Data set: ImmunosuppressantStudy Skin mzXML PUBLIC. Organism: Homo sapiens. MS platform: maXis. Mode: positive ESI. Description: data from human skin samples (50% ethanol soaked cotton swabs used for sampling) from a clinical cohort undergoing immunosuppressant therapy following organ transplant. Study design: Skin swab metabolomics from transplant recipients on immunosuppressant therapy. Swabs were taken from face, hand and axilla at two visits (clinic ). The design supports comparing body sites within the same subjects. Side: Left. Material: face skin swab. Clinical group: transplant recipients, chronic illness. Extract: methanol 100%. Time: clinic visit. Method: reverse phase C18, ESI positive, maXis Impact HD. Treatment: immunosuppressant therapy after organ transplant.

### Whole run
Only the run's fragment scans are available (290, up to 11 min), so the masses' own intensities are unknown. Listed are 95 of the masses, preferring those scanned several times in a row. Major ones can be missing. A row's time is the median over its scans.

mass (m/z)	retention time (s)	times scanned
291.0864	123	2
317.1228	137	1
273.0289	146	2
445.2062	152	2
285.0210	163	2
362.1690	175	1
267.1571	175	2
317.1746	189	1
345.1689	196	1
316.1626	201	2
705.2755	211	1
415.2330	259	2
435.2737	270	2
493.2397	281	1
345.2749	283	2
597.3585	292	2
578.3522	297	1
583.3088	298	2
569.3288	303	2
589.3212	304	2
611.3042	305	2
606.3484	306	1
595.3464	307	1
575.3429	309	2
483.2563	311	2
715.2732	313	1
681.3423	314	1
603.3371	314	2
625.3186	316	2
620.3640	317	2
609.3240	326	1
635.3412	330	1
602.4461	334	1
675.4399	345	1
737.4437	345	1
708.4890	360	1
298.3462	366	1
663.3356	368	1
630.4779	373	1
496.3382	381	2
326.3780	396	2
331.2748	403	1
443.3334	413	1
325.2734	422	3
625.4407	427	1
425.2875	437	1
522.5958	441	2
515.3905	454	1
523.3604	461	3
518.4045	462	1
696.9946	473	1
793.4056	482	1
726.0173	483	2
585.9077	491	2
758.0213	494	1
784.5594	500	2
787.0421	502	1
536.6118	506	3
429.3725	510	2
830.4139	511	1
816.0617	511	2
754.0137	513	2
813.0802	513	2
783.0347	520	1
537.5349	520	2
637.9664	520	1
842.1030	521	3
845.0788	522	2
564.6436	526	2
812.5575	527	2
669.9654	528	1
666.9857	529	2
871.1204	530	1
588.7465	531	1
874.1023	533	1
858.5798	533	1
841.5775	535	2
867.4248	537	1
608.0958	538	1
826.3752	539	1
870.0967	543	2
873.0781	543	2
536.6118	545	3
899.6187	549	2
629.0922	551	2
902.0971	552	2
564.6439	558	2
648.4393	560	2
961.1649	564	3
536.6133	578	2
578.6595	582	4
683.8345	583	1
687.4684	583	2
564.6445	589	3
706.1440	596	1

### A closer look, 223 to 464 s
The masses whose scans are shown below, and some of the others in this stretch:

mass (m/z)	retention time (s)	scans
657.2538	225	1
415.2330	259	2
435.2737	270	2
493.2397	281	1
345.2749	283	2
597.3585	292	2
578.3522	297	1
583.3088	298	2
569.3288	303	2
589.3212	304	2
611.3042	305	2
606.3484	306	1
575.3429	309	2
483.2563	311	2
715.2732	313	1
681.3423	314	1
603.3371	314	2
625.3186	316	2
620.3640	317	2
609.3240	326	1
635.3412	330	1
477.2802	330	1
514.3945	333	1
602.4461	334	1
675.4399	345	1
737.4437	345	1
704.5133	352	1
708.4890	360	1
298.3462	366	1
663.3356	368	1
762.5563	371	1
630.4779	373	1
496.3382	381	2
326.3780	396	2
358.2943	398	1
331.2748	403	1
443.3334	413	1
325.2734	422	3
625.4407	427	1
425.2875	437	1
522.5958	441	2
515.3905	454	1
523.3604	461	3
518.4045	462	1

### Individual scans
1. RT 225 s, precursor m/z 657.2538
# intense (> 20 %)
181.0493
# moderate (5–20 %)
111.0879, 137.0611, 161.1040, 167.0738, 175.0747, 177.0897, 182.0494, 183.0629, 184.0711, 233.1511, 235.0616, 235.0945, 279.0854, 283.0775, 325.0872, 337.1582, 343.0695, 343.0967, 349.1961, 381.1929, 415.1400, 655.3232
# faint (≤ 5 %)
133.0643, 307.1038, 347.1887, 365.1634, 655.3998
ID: Best ion formula, uncertain: C34H41O13+. (p = 0.56).
Assigned peaks:
415.1400 = C22H23O8+
381.1929 = C20H29O7+
349.1961 = C27H25+
343.0967 = C22H15O4+
337.1582 = C25H21O+
325.0872 = C22H13O3+
307.1038 = C12H19O9+
279.0854 = C14H15O6+
235.0616 = C12H11O5+
181.0493 = C9H9O4+
175.0747 = C11H11O2+
133.0643 = C9H9O+

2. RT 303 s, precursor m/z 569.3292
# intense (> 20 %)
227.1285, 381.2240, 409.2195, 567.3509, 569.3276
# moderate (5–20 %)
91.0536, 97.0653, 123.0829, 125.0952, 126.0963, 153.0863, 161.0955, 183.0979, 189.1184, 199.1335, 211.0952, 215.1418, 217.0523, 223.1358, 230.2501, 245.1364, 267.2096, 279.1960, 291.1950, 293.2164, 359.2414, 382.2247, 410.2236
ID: Low-mass fragments fit 97.0653 C6H9O+, 91.0536 C7H7+. Possible markers: 91.0536 (benzyl or tropylium). No confident formula. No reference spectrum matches.

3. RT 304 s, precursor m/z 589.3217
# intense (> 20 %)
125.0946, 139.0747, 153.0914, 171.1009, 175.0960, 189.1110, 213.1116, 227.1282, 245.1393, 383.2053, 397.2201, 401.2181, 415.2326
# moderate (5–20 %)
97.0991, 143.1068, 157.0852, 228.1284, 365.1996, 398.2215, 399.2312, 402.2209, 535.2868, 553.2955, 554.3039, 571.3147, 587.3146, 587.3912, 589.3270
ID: Best ion formula, uncertain: C29H49O12+.
Assigned peaks:
589.3270 = precursor
571.3147 = C29H47O11+ loss of H2O
415.2326 = C21H35O8+
401.2181 = C20H33O8+
397.2201 = C21H33O7+
383.2053 = C20H31O7+
245.1393 = C12H21O5+
227.1282 = C12H19O4+
213.1116 = C11H17O4+
189.1110 = C9H17O4+
175.0960 = C8H15O4+
171.1009 = C9H15O3+
157.0852 = C8H13O3+
153.0914 = C9H13O2+
143.1068 = C8H15O2+
139.0747 = C8H11O2+

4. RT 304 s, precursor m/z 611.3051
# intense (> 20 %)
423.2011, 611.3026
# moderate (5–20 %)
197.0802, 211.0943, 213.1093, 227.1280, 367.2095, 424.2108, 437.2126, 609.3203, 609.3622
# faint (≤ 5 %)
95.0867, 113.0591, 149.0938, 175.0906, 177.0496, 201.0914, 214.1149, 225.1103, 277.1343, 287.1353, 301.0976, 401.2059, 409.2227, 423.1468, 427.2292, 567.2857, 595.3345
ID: Best ion formula, uncertain: C29H48NaO12+.
Assigned peaks:
611.3026 = precursor
437.2126 = C21H34NaO8+
427.2292 = C20H36NaO8+
424.2108 = C22H32O8+•
423.1468 = C15H28NaO12+
409.2227 = C22H33O7+
287.1353 = C10H23O9+
227.1280 = C12H19O4+
225.1103 = C10H18NaO4+
213.1093 = C9H18NaO4+
211.0943 = C9H16NaO4+
201.0914 = C13H13O2+
197.0802 = C10H13O4+
149.0938 = C8H14NaO+
113.0591 = C6H9O2+

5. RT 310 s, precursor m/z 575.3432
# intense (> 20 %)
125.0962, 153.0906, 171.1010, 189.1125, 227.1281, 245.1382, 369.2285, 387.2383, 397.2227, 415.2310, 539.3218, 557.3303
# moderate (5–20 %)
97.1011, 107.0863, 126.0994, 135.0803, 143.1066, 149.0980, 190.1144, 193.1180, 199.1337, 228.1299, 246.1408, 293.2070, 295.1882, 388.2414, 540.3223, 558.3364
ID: Best ion formula, uncertain: C29H51O11+.
Assigned peaks:
557.3303 = C29H49O10+ loss of H2O
539.3218 = C29H47O9+ loss of 2 H2O
415.2310 = C21H35O8+
397.2227 = C21H33O7+
387.2383 = C20H35O7+
369.2285 = C20H33O6+
245.1382 = C12H21O5+
227.1281 = C12H19O4+
199.1337 = C11H19O3+
189.1125 = C9H17O4+
171.1010 = C9H15O3+
153.0906 = C9H13O2+
143.1066 = C8H15O2+
135.0803 = C9H11O+
125.0962 = C8H13O+
107.0863 = C8H11+
97.1011 = C7H13+

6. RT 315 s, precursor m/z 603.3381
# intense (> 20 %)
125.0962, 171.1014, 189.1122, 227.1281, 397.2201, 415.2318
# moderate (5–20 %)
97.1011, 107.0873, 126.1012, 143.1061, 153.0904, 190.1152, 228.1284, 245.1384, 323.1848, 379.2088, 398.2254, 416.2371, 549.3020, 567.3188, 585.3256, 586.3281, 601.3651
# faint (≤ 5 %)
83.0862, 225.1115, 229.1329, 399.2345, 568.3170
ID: Best ion formula, uncertain: C30H51O12+.
Assigned peaks:
585.3256 = C30H49O11+ loss of H2O
567.3188 = C30H47O10+ loss of 2 H2O
415.2318 = C21H35O8+
397.2201 = C21H33O7+
323.1848 = C18H27O5+
245.1384 = C12H21O5+
227.1281 = C12H19O4+
225.1115 = C12H17O4+
189.1122 = C9H17O4+
171.1014 = C9H15O3+
153.0904 = C9H13O2+
143.1061 = C8H15O2+
125.0962 = C8H13O+
97.1011 = C7H13+
83.0862 = C6H11+

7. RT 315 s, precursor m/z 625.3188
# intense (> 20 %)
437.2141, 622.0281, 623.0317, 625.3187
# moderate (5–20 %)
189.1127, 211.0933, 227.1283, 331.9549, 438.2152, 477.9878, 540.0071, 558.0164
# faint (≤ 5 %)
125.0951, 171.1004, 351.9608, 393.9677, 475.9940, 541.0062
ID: Best ion formula, uncertain: C30H50NaO12+. This scan alone may not settle the call. Much of the strong signal is not assigned to this ion.

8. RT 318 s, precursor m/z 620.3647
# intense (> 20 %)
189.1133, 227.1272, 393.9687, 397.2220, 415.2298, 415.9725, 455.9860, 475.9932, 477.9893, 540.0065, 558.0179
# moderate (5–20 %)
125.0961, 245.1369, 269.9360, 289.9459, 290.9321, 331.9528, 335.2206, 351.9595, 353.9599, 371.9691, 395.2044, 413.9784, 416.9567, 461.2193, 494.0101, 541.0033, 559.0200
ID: Ion formula C30H54NO12+; adduct and structure open. This scan alone may not settle the call. Much of the strong signal is not assigned to this ion.

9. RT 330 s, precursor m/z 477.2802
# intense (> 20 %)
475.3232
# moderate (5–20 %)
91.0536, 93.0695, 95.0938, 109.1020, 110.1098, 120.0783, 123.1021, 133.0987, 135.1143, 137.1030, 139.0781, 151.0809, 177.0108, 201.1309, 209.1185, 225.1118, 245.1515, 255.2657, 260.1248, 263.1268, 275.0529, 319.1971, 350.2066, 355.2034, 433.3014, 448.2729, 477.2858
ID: Low-mass fragments fit 109.1020 C8H13+, 93.0695 C7H9+, 91.0536 C7H7+. No confident formula. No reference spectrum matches.

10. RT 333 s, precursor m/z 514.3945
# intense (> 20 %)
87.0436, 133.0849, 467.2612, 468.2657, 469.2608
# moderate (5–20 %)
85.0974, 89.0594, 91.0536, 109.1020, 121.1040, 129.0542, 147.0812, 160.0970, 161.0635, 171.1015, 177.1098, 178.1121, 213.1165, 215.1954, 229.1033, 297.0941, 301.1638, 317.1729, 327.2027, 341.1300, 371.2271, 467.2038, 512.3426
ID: Best ion formula, uncertain: C25H56NO9+. Much of the strong signal is not assigned to this ion.

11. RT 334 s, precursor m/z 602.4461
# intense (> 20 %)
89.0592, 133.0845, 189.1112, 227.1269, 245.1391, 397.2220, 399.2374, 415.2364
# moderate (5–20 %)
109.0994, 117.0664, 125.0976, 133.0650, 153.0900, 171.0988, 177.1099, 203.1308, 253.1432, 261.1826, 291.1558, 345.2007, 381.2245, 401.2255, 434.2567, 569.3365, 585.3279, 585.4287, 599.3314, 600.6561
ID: Low-mass fragments fit 89.0592 C4H9O2+. Possible markers: 89.0592 (polyethylene glycol unit). No confident formula. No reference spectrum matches.

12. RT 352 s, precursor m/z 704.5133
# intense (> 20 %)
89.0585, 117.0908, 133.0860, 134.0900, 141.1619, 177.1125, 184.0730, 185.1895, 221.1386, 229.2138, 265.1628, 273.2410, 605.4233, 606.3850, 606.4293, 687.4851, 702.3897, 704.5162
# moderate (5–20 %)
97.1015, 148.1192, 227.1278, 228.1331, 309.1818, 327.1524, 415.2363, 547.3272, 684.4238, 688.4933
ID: Neutral losses: NH3 to 687.4851. Low-mass fragments fit 97.1015 C7H13+. No confident formula. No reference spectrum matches.

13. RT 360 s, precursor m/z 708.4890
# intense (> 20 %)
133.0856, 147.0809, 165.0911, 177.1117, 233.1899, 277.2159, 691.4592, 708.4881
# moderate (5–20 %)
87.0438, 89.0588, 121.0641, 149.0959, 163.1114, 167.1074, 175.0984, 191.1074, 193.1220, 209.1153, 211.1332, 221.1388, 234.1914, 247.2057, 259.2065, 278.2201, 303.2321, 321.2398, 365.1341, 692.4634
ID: C36H70NO12+; most likely C36H66O12 as [M+NH4]+. No structure assigned. (p = 0.88).
Assigned peaks:
708.4881 = precursor
691.4592 = C36H67O12+ loss of NH3
303.2321 = C20H31O2+
277.2159 = C18H29O2+
259.2065 = C18H27O+
247.2057 = C17H27O+
233.1899 = C16H25O+
221.1388 = C10H21O5+
211.1332 = C12H19O3+
193.1220 = C12H17O2+
191.1074 = C12H15O2+
177.1117 = C8H17O4+
167.1074 = C10H15O2+
165.0911 = C10H13O2+
163.1114 = C11H15O+
149.0959 = C10H13O+
147.0809 = C10H11O+
133.0856 = C6H13O3+
121.0641 = C8H9O+
89.0588 = C4H9O2+
87.0438 = C4H7O2+
Structure candidates for C36H66O12 [M+NH4]+, most likely first:
Octoxynol-11, CC(C)(C)CC(C)(C)c1ccc(OCCOCCOCCOCCOCCOCCOCCOCCOCCOCCOCCO)cc1, p=0.44
CCCCCCCCc1ccc(OCCOCCOCCOCCOCCOCCOCCOCCOCCOCCOCCO)cc1, p=0.20
something else, p=0.36

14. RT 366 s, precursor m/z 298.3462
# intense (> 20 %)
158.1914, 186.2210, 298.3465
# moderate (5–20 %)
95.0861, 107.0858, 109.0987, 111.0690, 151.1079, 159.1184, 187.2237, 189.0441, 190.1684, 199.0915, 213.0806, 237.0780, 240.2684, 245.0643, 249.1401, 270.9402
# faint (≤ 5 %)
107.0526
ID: Best ion formula, uncertain: C20H44N+.

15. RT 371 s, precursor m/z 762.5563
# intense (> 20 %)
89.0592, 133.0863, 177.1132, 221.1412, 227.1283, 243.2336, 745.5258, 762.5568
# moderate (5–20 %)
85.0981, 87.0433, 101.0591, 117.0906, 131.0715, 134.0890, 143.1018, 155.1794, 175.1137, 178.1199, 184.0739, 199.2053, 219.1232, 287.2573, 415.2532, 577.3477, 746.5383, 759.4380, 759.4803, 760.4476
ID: Best ion formula, uncertain: C37H80NO14+. (p = 0.74).
Assigned peaks:
762.5568 = precursor
415.2532 = C18H39O10+
287.2573 = C17H35O3+
227.1283 = C12H19O4+
221.1412 = C13H19NO2+•
219.1232 = C10H19O5+
199.2053 = C13H27O+
177.1132 = C8H17O4+
155.1794 = C11H23+
133.0863 = C6H13O3+
117.0906 = C6H13O2+
101.0591 = C5H9O2+
89.0592 = C4H9O2+
87.0433 = C4H7O2+

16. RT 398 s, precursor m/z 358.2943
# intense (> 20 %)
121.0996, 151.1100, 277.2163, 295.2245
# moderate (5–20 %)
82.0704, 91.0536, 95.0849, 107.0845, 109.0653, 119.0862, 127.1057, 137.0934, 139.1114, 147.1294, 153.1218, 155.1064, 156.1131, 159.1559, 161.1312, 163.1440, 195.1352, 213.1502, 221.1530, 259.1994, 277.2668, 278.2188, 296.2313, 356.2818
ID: Ion formula C20H40NO4+; adduct and structure open.

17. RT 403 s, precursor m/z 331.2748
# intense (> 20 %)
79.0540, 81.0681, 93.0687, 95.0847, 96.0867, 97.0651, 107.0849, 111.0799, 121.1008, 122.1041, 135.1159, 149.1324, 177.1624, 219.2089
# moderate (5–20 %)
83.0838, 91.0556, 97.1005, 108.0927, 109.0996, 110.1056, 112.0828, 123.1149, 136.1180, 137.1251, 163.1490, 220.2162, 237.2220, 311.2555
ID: Low-mass fragments fit 163.1490 C12H19+, 149.1324 C11H17+, 121.1008 C9H13+, 107.0849 C8H11+, 97.1005 C7H13+, 97.0651 C6H9O+, 79.0540 C6H7+. Candidate ion formulas, none certain: C21H35N2O+ 0.42. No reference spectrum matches.

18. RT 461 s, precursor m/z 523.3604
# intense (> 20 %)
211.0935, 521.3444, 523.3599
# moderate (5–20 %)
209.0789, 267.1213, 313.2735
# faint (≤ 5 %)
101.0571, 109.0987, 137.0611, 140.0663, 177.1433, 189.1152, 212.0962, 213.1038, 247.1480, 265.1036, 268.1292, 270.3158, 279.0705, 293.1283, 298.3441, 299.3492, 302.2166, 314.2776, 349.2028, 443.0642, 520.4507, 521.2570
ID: Ion formula C28H52NaO7+; adduct and structure open. (p = 1.00).
Assigned peaks:
523.3599 = precursor
313.2735 = C19H37O3+
265.1036 = C12H18NaO5+
247.1480 = C19H19+
211.0935 = C9H16NaO4+
209.0789 = C9H14NaO4+

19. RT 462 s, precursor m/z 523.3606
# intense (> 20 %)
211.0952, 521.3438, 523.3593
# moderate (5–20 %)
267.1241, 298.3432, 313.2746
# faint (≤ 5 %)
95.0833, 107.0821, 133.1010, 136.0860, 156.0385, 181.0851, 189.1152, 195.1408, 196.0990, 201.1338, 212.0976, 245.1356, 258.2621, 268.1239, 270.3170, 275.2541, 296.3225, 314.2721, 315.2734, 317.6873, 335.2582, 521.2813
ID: Best ion formula, uncertain: C28H52NaO7+. (p = 0.55).
Assigned peaks:
523.3593 = precursor
335.2582 = C21H35O3+
313.2746 = C19H37O3+
267.1241 = C14H19O5+
245.1356 = C10H22NaO5+
181.0851 = C10H13O3+
133.1010 = C10H13+

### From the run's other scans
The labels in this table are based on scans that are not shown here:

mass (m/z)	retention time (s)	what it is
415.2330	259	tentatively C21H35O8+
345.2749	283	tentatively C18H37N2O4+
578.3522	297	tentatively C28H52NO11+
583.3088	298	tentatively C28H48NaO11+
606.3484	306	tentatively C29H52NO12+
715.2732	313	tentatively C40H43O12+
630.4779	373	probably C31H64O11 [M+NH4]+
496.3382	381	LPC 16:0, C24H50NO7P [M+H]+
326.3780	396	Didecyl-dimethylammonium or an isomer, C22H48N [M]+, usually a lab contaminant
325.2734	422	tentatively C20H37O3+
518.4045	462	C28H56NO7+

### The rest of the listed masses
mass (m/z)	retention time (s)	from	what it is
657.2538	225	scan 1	tentatively C34H41O13+
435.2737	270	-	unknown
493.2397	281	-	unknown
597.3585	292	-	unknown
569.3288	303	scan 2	unknown
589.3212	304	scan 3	tentatively C29H49O12+
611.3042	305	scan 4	tentatively C29H48NaO12+
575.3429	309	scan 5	tentatively C29H51O11+
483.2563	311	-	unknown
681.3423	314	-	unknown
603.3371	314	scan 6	tentatively C30H51O12+
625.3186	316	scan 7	tentatively C30H50NaO12+ (the spectrum may be mixed)
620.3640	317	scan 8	probably C30H54NO12+ (the spectrum may be mixed)
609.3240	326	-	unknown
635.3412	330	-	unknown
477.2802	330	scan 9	unknown
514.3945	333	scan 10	tentatively C25H56NO9+ (the spectrum may be mixed)
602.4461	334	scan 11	unknown
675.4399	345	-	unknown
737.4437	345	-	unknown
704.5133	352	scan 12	unknown
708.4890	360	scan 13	probably C36H66O12 [M+NH4]+
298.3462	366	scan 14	tentatively C20H44N+
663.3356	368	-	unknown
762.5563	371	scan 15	tentatively C37H80NO14+
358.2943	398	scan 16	probably C20H40NO4+
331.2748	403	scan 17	unknown
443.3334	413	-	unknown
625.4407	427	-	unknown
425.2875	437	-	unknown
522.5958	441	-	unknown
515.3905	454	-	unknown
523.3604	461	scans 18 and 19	C28H52NaO7+